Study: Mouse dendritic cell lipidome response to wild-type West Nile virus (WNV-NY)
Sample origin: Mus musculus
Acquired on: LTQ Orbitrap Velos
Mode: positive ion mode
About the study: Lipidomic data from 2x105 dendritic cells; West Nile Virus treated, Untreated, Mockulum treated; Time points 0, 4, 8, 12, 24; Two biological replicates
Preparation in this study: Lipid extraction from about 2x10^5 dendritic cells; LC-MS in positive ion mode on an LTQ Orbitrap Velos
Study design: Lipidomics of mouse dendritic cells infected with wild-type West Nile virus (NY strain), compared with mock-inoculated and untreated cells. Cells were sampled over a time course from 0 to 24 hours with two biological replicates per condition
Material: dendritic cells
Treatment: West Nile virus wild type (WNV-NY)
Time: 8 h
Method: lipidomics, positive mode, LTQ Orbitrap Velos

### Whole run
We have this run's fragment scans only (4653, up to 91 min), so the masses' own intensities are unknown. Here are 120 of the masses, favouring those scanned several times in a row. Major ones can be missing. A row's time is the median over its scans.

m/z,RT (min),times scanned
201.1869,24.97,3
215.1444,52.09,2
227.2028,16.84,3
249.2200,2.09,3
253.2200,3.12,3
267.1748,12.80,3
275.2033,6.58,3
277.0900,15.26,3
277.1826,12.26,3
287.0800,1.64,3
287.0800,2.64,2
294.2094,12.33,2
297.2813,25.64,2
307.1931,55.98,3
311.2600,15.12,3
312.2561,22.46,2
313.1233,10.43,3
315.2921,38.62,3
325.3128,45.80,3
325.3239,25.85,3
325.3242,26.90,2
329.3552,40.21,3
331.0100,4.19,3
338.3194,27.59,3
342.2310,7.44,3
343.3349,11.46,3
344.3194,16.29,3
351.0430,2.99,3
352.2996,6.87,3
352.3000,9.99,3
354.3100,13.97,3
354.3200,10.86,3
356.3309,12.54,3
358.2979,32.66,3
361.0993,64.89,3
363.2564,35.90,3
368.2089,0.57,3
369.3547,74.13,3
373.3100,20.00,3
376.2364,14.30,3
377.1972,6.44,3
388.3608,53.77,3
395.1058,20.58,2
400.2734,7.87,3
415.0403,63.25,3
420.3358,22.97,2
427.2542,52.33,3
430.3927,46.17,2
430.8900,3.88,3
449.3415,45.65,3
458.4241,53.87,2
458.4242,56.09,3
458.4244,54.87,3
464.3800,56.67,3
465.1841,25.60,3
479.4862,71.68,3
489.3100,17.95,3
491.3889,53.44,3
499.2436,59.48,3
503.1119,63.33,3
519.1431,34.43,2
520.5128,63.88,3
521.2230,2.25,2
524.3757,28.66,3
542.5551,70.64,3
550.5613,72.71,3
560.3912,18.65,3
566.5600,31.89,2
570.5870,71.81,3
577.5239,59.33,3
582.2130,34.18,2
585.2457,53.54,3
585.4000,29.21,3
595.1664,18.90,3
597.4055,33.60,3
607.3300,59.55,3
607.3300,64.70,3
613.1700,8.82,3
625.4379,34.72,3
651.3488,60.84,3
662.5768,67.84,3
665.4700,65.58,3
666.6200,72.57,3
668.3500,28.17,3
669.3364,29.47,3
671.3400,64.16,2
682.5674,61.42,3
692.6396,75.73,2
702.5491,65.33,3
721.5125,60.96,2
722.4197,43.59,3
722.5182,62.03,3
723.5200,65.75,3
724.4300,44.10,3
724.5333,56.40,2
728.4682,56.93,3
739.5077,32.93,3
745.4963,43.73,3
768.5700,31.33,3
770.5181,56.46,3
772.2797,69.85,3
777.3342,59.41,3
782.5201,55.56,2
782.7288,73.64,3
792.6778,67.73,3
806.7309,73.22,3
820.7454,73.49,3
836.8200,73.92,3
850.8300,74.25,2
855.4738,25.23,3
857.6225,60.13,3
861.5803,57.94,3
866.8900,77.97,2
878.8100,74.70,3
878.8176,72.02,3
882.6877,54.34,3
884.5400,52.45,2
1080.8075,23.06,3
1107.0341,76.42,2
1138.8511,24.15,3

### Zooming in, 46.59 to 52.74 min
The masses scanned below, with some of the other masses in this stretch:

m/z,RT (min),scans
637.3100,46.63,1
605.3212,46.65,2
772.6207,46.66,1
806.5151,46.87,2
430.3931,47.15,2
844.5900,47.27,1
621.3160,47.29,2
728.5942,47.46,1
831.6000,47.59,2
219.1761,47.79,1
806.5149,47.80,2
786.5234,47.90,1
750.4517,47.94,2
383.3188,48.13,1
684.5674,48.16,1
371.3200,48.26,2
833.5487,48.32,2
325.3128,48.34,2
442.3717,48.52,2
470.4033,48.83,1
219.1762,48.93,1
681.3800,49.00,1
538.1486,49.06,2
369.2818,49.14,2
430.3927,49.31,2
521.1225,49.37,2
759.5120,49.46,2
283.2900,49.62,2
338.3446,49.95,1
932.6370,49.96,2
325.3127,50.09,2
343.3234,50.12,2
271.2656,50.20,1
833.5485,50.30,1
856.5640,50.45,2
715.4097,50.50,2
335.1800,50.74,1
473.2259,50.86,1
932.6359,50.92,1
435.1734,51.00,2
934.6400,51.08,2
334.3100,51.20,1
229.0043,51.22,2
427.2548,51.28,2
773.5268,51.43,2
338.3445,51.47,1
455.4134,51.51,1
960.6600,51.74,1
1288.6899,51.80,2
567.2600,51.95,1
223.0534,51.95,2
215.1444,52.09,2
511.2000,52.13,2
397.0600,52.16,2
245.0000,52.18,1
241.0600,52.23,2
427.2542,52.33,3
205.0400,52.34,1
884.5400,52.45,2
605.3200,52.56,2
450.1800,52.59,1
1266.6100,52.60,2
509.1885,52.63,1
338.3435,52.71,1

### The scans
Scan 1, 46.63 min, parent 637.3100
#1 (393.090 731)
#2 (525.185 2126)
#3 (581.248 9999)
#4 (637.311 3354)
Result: Precursor loses C4H8 to 581.248. Ranked ion formulas (unconfirmed): C29H49O15+, score 0.15.

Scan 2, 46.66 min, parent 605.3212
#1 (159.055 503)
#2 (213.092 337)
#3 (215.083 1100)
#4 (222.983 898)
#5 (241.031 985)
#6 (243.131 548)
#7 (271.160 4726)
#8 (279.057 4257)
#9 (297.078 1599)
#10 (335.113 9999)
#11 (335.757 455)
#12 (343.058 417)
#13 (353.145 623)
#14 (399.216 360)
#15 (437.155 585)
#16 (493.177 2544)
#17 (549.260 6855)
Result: Ion formula C33H51O6P2+; adduct and structure open. This scan alone may not settle the call. Much of the strong signal is not assigned to this ion.

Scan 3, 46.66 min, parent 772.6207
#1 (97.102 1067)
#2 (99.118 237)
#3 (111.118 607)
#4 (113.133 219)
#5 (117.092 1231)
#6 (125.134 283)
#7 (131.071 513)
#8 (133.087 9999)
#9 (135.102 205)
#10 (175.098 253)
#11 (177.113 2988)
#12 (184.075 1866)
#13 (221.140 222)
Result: [M+NH4]+ of C40H82O12; a weak lead is CCCCCCCCCCCCCCCCCCOCCOCCOCCOCCOCCOCCOCCOCCOCCOCCOCCO or something close to it. Likely class: Organooxygen compounds.
Structure candidates for C40H82O12 [M+NH4]+, most likely first:
- CCCCCCCCCCCCCCCCCCOCCOCCOCCOCCOCCOCCOCCOCCOCCOCCOCCO, p=0.45
- something else, p=0.55
Peak formulas, by exact mass:
- 97.102: C7H13+
- 111.118: C8H15+
- 117.092: C6H13O2+
- 131.071: C6H11O3+
- 133.087: C6H13O3+
- 177.113: C8H17O4+

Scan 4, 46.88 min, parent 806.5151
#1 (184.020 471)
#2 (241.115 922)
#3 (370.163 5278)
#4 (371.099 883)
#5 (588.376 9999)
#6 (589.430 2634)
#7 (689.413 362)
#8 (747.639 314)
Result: Ion formula probably C48H69N3NaO6+. This scan alone may not settle the call.

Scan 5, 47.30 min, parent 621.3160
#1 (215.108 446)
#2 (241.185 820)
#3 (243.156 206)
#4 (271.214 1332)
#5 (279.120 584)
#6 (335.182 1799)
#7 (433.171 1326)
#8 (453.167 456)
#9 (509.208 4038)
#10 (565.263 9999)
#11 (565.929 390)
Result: Ion formula C33H51O7P2+; adduct and structure open. This scan alone may not settle the call.

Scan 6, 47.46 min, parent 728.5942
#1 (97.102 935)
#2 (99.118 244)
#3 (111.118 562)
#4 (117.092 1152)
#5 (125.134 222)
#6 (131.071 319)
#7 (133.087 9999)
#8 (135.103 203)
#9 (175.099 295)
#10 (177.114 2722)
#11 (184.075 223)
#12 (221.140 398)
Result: [M+NH4]+ of C38H78O11; a weak lead is CCCCCCCCCCCCCCCCCCOCCOCCOCCOCCOCCOCCOCCOCCOCCOCCO or something close to it.
Structure candidates for C38H78O11 [M+NH4]+, most likely first:
- CCCCCCCCCCCCCCCCCCOCCOCCOCCOCCOCCOCCOCCOCCOCCOCCO, p=0.37
- something else, p=0.63
Peak formulas, by exact mass:
- 97.102: C7H13+
- 111.118: C8H15+
- 117.092: C6H13O2+

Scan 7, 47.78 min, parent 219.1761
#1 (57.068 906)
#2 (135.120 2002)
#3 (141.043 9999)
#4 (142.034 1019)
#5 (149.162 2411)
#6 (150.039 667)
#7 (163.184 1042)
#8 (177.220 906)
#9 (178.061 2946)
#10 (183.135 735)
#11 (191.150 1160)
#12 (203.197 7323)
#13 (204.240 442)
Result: Ion formula C15H23O+; adduct and structure open. This scan alone may not settle the call. Much of the strong signal is not assigned to this ion.

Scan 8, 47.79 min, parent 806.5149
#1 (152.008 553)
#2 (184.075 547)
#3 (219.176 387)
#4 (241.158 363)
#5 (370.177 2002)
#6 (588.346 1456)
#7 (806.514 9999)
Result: [M+Na]+ of C48H69N3O6; a weak lead is CC(C)Cc1cc(Cn2c(=O)n(Cc3cc(CC(C)C)c(O)c(C(C)(C)C)c3)c(=O)n(Cc3cc(CC(C)C)c(O)c(C(C)(C)C)c3)c2=O)cc(C(C)(C)C)c1O or something close to it. Likely class: Benzene and substituted derivatives.
Peak formulas, by exact mass:
- 152.008: C3H3N3NaO3+
- 184.075: C10H11NNaO+
- 219.176: C15H23O+
- 241.158: C15H22NaO+
- 370.177: C18H25N3NaO4+
- 806.514: precursor

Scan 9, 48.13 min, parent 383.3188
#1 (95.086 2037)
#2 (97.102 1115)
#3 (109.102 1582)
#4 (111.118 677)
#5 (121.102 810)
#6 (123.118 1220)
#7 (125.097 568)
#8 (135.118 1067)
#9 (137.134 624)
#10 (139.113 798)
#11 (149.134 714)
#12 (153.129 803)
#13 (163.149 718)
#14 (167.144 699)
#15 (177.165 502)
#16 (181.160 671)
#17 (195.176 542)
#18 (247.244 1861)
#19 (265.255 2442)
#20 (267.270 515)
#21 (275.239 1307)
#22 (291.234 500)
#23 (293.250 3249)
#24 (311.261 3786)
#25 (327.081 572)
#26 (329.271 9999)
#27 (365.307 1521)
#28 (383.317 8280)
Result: Ion formula C23H43O4+; adduct and structure open.
Peak formulas, by exact mass:
- 95.086: C7H11+
- 97.102: C7H13+
- 109.102: C8H13+
- 111.118: C8H15+
- 121.102: C9H13+
- 123.118: C9H15+
- 125.097: C8H13O+
- 135.118: C10H15+
- 137.134: C10H17+
- 139.113: C9H15O+
- 149.134: C11H17+
- 153.129: C10H17O+
- 163.149: C12H19+
- 167.144: C11H19O+
- 177.165: C13H21+
- 181.160: C12H21O+
- 195.176: C13H23O+
- 247.244: C18H31+
- 265.255: C18H33O+
- 267.270: C18H35O+
- 293.250: C19H33O2+ (C4H10O2 lost)
- 311.261: C19H35O3+ (C4H8O lost)
- 329.271: C19H37O4+ (C4H6 lost)
- 365.307: C23H41O3+ (H2O lost)
- 383.317: precursor

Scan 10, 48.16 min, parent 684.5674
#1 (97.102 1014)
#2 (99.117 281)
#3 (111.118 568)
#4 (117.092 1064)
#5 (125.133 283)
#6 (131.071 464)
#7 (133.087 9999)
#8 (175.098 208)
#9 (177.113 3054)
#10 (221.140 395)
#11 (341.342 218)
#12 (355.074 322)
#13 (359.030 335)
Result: [M+NH4]+ of C36H74O10; a weak lead is CCCCCCCCCCCCCCCCCCOCCOCCOCCOCCOCCOCCOCCOCCOCCO or something close to it. Likely class: Organooxygen compounds.
Peak formulas, by exact mass:
- 97.102: C7H13+
- 111.118: C8H15+
- 117.092: C6H13O2+
- 131.071: C6H11O3+

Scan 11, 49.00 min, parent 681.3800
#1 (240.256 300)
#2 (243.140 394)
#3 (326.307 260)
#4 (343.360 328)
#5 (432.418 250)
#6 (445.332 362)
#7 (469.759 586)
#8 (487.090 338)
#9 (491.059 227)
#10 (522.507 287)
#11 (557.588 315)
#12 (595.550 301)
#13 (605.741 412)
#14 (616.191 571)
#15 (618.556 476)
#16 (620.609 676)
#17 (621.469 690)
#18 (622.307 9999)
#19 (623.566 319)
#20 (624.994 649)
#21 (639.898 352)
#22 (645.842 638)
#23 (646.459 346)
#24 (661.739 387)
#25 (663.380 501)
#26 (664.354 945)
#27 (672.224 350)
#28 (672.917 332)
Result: Precursor loses C3H9N to 622.307. Ranked ion formulas (unconfirmed): C38H53N2O9+, score 0.34; C30H57N4O11S+, score 0.24.

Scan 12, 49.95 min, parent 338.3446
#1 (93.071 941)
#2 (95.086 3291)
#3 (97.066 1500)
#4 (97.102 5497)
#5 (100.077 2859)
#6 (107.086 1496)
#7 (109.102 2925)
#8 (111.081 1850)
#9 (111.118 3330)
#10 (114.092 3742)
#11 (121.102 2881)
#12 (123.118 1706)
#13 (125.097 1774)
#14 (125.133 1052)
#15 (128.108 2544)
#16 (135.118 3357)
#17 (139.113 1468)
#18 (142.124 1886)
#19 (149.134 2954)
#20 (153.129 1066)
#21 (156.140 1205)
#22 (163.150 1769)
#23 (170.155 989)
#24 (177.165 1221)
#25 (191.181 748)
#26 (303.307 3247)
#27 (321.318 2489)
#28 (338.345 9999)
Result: [M+H]+ of FA 22:1 amide, C22H43NO.
Peak formulas, by exact mass:
- 93.071: C7H9+
- 95.086: C7H11+
- 97.066: C6H9O+
- 97.102: C7H13+
- 100.077: C5H10NO+
- 107.086: C8H11+
- 109.102: C8H13+
- 111.081: C7H11O+
- 111.118: C8H15+
- 114.092: C6H12NO+
- 121.102: C9H13+
- 123.118: C9H15+
- 125.097: C8H13O+
- 125.133: C9H17+
- 128.108: C7H14NO+
- 135.118: C10H15+
- 139.113: C9H15O+
- 142.124: C8H16NO+
- 149.134: C11H17+
- 153.129: C10H17O+
- 156.140: C9H18NO+
- 163.150: C12H19+
- 170.155: C10H20NO+
- 177.165: C13H21+
- 303.307: C22H39+ (H2O + NH3 lost)
- 321.318: C22H41O+ (NH3 lost)
- 338.345: precursor

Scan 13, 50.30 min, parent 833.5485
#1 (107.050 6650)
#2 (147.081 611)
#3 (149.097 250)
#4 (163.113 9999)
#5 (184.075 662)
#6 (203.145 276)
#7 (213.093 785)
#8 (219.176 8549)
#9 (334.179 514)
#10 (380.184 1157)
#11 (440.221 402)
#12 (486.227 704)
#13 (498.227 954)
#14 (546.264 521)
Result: Low-mass fragments fit 163.113 C11H15O+, 107.050 C7H7O+.

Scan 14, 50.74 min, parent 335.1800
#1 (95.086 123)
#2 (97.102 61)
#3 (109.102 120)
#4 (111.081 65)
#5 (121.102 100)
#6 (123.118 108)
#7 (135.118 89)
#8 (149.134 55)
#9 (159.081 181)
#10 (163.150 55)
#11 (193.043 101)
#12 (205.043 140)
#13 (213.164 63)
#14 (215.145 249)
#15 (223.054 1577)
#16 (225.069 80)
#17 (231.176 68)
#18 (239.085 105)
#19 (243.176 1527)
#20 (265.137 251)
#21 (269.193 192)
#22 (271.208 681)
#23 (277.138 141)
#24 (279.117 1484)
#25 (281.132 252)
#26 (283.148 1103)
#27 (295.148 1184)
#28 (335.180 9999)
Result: Precursor loses C4H8 to 279.117. Low-mass fragments fit 135.118 C10H15+, 123.118 C9H15+, 121.102 C9H13+, 109.102 C8H13+, 95.086 C7H11+. Ranked ion formulas (unconfirmed): C20H28ClO2+, score 0.44.

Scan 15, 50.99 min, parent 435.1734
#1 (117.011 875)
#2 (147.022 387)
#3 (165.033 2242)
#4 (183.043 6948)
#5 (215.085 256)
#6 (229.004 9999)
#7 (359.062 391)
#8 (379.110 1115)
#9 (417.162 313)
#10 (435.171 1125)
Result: Likely formula C19H32O7P2 ([M+H]+, ion C19H33O7P2+). Likely class: Benzene and substituted derivatives.
Structure candidates for C19H32O7P2 [M+H]+, most likely first:
- CC(C)(C)c1ccc(OP2OCC(CO)(COP(O)O)CO2)c(C(C)(C)C)c1 (in silico), p=0.20
- something else, p=0.80
Peak formulas, by exact mass:
- 165.033: C5H10O4P+
- 229.004: C5H11O6P2+
- 379.110: C15H25O7P2+ (C4H8 lost)
- 435.171: precursor

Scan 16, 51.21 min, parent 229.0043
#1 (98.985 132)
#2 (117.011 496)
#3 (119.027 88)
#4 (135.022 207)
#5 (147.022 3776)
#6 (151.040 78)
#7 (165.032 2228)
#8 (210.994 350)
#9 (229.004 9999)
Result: Ion formula probably C5H11O6P2+.
Structure candidates for C5H10O6P2 [M+H]+, most likely first:
- OP1OCC2(CO1)COP(O)OC2, p=0.20
- OP(O)OCC12COP(OC1)OC2, p=0.09
- O=P(O)(O)CC12COP(OC1)OC2, p=0.03
- something else, p=0.68
Peak formulas, by exact mass:
- 135.022: C4H8O3P+ (CH3O3P lost)
- 147.022: C5H8O3P+ (H3O3P lost)
- 210.994: C5H9O5P2+ (H2O lost)
- 229.004: precursor

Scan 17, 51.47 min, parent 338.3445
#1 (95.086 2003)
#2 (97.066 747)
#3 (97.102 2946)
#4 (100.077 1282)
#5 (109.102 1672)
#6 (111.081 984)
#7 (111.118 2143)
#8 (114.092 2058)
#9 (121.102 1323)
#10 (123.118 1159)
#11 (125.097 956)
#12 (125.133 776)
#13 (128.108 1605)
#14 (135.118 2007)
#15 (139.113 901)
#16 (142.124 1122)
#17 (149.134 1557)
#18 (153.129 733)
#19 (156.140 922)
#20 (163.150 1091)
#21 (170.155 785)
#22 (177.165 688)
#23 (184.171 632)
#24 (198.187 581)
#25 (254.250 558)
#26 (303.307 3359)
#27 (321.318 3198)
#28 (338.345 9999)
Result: Likely formula C22H43NO ([M+H]+, ion C22H44NO+). Likely class: Fatty Acyls.
Peak formulas, by exact mass:
- 95.086: C7H11+
- 97.066: C6H9O+
- 97.102: C7H13+
- 100.077: C5H10NO+
- 109.102: C8H13+
- 111.081: C7H11O+
- 111.118: C8H15+
- 114.092: C6H12NO+
- 121.102: C9H13+
- 123.118: C9H15+
- 125.097: C8H13O+
- 125.133: C9H17+
- 128.108: C7H14NO+
- 135.118: C10H15+
- 139.113: C9H15O+
- 142.124: C8H16NO+
- 149.134: C11H17+
- 153.129: C10H17O+
- 156.140: C9H18NO+
- 163.150: C12H19+
- 170.155: C10H20NO+
- 177.165: C13H21+
- 184.171: C11H22NO+
- 198.187: C12H24NO+
- 254.250: C16H32NO+ (C6H12 lost)
- 303.307: C22H39+ (H2O + NH3 lost)
- 321.318: C22H41O+ (NH3 lost)
- 338.345: precursor

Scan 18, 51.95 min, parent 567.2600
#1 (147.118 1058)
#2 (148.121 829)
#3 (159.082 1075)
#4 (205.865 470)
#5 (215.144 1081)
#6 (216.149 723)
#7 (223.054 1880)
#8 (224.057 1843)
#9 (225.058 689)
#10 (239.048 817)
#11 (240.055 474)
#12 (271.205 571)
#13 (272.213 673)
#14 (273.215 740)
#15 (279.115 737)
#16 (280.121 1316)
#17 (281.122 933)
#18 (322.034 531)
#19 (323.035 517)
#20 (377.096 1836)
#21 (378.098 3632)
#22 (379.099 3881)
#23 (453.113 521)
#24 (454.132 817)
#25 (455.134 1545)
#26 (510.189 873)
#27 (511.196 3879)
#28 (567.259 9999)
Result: Precursor loses C4H8 to 511.196. Low-mass fragments fit 147.118 C11H15+.

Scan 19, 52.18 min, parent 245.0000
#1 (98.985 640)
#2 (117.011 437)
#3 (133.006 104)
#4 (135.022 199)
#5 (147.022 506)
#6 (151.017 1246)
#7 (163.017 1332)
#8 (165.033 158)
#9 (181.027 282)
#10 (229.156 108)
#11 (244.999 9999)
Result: Reads as calcium adduct ion (CaC4H12NO6Cl+).

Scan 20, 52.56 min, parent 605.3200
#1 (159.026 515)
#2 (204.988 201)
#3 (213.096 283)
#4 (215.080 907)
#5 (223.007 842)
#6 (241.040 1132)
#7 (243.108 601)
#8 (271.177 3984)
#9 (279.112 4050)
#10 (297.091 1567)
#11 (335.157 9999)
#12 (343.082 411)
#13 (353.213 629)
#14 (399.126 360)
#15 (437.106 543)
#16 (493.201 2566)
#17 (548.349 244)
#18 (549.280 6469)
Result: Likely Bis (2,4-di-tert-butylphenyl) pentaerythritol diphosphite, CC(C)(C)c1ccc(OP2OCC3(CO2)COP(Oc2ccc(C(C)(C)C)cc2C(C)(C)C)OC3)c(C(C)(C)C)c1 (C33H50O6P2, [M+H]+). Likely class: Benzene and substituted derivatives. This scan alone may not settle the call.
Structure candidates for C33H50O6P2 [M+H]+, most likely first:
- Bis (2,4-di-tert-butylphenyl) pentaerythritol diphosphite, CC(C)(C)c1ccc(OP2OCC3(CO2)COP(Oc2ccc(C(C)(C)C)cc2C(C)(C)C)OC3)c(C(C)(C)C)c1, p=0.73
- something else, p=0.27
Peak formulas, by exact mass:
- 241.040: C7H15O5P2+
- 335.157: C15H29O4P2+

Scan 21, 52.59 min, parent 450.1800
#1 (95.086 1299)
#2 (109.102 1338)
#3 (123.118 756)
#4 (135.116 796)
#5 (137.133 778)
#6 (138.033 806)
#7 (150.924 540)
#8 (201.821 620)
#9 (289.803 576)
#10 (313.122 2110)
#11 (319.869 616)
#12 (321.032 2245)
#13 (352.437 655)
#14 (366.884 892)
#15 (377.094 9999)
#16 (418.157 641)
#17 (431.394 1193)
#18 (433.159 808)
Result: Low-mass fragments fit 137.133 C10H17+, 123.118 C9H15+, 109.102 C8H13+, 95.086 C7H11+.

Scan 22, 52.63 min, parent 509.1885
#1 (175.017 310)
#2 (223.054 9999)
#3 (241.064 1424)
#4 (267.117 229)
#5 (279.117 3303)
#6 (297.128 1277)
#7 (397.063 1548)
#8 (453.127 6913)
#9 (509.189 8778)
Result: Likely metal adduct ion.

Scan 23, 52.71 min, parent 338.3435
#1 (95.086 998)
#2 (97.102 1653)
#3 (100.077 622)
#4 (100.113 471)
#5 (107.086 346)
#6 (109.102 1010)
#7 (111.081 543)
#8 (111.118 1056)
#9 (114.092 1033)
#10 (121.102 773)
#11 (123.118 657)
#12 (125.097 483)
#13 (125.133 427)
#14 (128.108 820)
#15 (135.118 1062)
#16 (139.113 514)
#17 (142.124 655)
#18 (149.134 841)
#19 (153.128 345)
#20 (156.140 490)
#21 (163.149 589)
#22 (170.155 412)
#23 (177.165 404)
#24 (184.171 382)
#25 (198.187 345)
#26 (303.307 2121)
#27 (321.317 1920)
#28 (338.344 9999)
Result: Likely formula C22H43NO ([M+H]+, ion C22H44NO+). Likely class: Fatty Acyls.
Peak formulas, by exact mass:
- 95.086: C7H11+
- 97.102: C7H13+
- 100.077: C5H10NO+
- 100.113: C6H14N+
- 107.086: C8H11+
- 109.102: C8H13+
- 111.081: C7H11O+
- 111.118: C8H15+
- 114.092: C6H12NO+
- 121.102: C9H13+
- 123.118: C9H15+
- 125.097: C8H13O+
- 125.133: C9H17+
- 128.108: C7H14NO+
- 135.118: C10H15+
- 139.113: C9H15O+
- 142.124: C8H16NO+
- 149.134: C11H17+
- 153.128: C10H17O+
- 156.140: C9H18NO+
- 163.149: C12H19+
- 170.155: C10H20NO+
- 177.165: C13H21+
- 184.171: C11H22NO+
- 198.187: C12H24NO+
- 303.307: C22H39+ (H2O + NH3 lost)
- 321.317: C22H41O+ (NH3 lost)
- 338.344: precursor

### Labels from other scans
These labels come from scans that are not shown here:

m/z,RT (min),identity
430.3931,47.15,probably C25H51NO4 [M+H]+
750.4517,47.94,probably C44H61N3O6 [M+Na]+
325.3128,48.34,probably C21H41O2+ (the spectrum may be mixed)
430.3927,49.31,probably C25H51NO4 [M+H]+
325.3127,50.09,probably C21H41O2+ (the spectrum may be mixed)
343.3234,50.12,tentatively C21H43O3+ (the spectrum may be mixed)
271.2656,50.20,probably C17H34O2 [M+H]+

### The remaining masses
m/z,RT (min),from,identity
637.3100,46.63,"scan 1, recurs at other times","unknown (perhaps background, or a peak's tail)"
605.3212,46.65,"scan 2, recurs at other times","probably C33H51O6P2+ (the spectrum may be mixed) (perhaps background, or a peak's tail)"
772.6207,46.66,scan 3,"tentatively CCCCCCCCCCCCCCCCCCOCCOCCOCCOCCOCCOCCOCCOCCOCCOCCOCCO or an isomer, C40H82O12 [M+NH4]+, usually a lab contaminant"
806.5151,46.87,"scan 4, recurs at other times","tentatively C48H69N3NaO6+ (perhaps background, or a peak's tail)"
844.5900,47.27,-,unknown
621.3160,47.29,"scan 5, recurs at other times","probably C33H51O7P2+ (perhaps background, or a peak's tail)"
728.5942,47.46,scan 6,"tentatively CCCCCCCCCCCCCCCCCCOCCOCCOCCOCCOCCOCCOCCOCCOCCOCCO or an isomer, C38H78O11 [M+NH4]+, usually a lab contaminant"
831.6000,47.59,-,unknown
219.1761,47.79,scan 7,probably C15H23O+ (the spectrum may be mixed)
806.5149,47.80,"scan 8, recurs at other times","tentatively CC(C)Cc1cc(Cn2c(=O)n(Cc3cc(CC(C)C)c(O)c(C(C)(C)C)c3)c(=O)n(Cc3cc(CC(C)C)c(O)c(C(C)(C)C)c3)c2=O)cc(C(C)(C)C)c1O or an isomer, C48H69N3O6 [M+Na]+, usually a lab contaminant (perhaps background, or a peak's tail)"
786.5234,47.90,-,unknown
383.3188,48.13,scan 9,C23H43O4+
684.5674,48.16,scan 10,"tentatively CCCCCCCCCCCCCCCCCCOCCOCCOCCOCCOCCOCCOCCOCCOCCO or an isomer, C36H74O10 [M+NH4]+, usually a lab contaminant"
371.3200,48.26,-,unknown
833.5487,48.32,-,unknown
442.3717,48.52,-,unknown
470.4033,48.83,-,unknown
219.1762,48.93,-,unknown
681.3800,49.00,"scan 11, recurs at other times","unknown (perhaps background, or a peak's tail)"
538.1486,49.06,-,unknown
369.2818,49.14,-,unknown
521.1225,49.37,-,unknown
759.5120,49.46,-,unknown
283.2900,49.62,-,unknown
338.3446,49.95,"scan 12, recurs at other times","FA 22:1 amide, C22H43NO [M+H]+, usually a lab contaminant (perhaps background, or a peak's tail)"
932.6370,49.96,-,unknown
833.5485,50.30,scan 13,unknown
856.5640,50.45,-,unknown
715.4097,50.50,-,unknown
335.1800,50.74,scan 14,unknown
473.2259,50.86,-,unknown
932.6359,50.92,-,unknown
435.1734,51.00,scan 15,probably C19H32O7P2 [M+H]+
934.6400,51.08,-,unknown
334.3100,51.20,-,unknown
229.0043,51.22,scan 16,tentatively C5H11O6P2+
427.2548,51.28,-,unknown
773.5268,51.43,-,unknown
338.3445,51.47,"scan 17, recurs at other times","probably C22H43NO [M+H]+ (perhaps background, or a peak's tail)"
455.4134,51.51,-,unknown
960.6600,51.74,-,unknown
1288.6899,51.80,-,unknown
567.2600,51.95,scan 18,unknown
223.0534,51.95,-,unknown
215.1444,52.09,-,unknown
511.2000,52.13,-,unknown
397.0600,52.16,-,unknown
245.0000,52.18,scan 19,probably a calcium adduct ion
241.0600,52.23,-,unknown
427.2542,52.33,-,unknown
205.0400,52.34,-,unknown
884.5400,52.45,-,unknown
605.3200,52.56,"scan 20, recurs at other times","likely Bis (2,4-di-tert-butylphenyl) pentaerythritol diphosphite, C33H50O6P2 [M+H]+, usually a lab contaminant (perhaps background, or a peak's tail)"
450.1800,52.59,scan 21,unknown
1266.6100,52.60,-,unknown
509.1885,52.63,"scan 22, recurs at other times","probably a metal adduct ion (perhaps background, or a peak's tail)"
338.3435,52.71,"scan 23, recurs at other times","probably C22H43NO [M+H]+ (perhaps background, or a peak's tail)"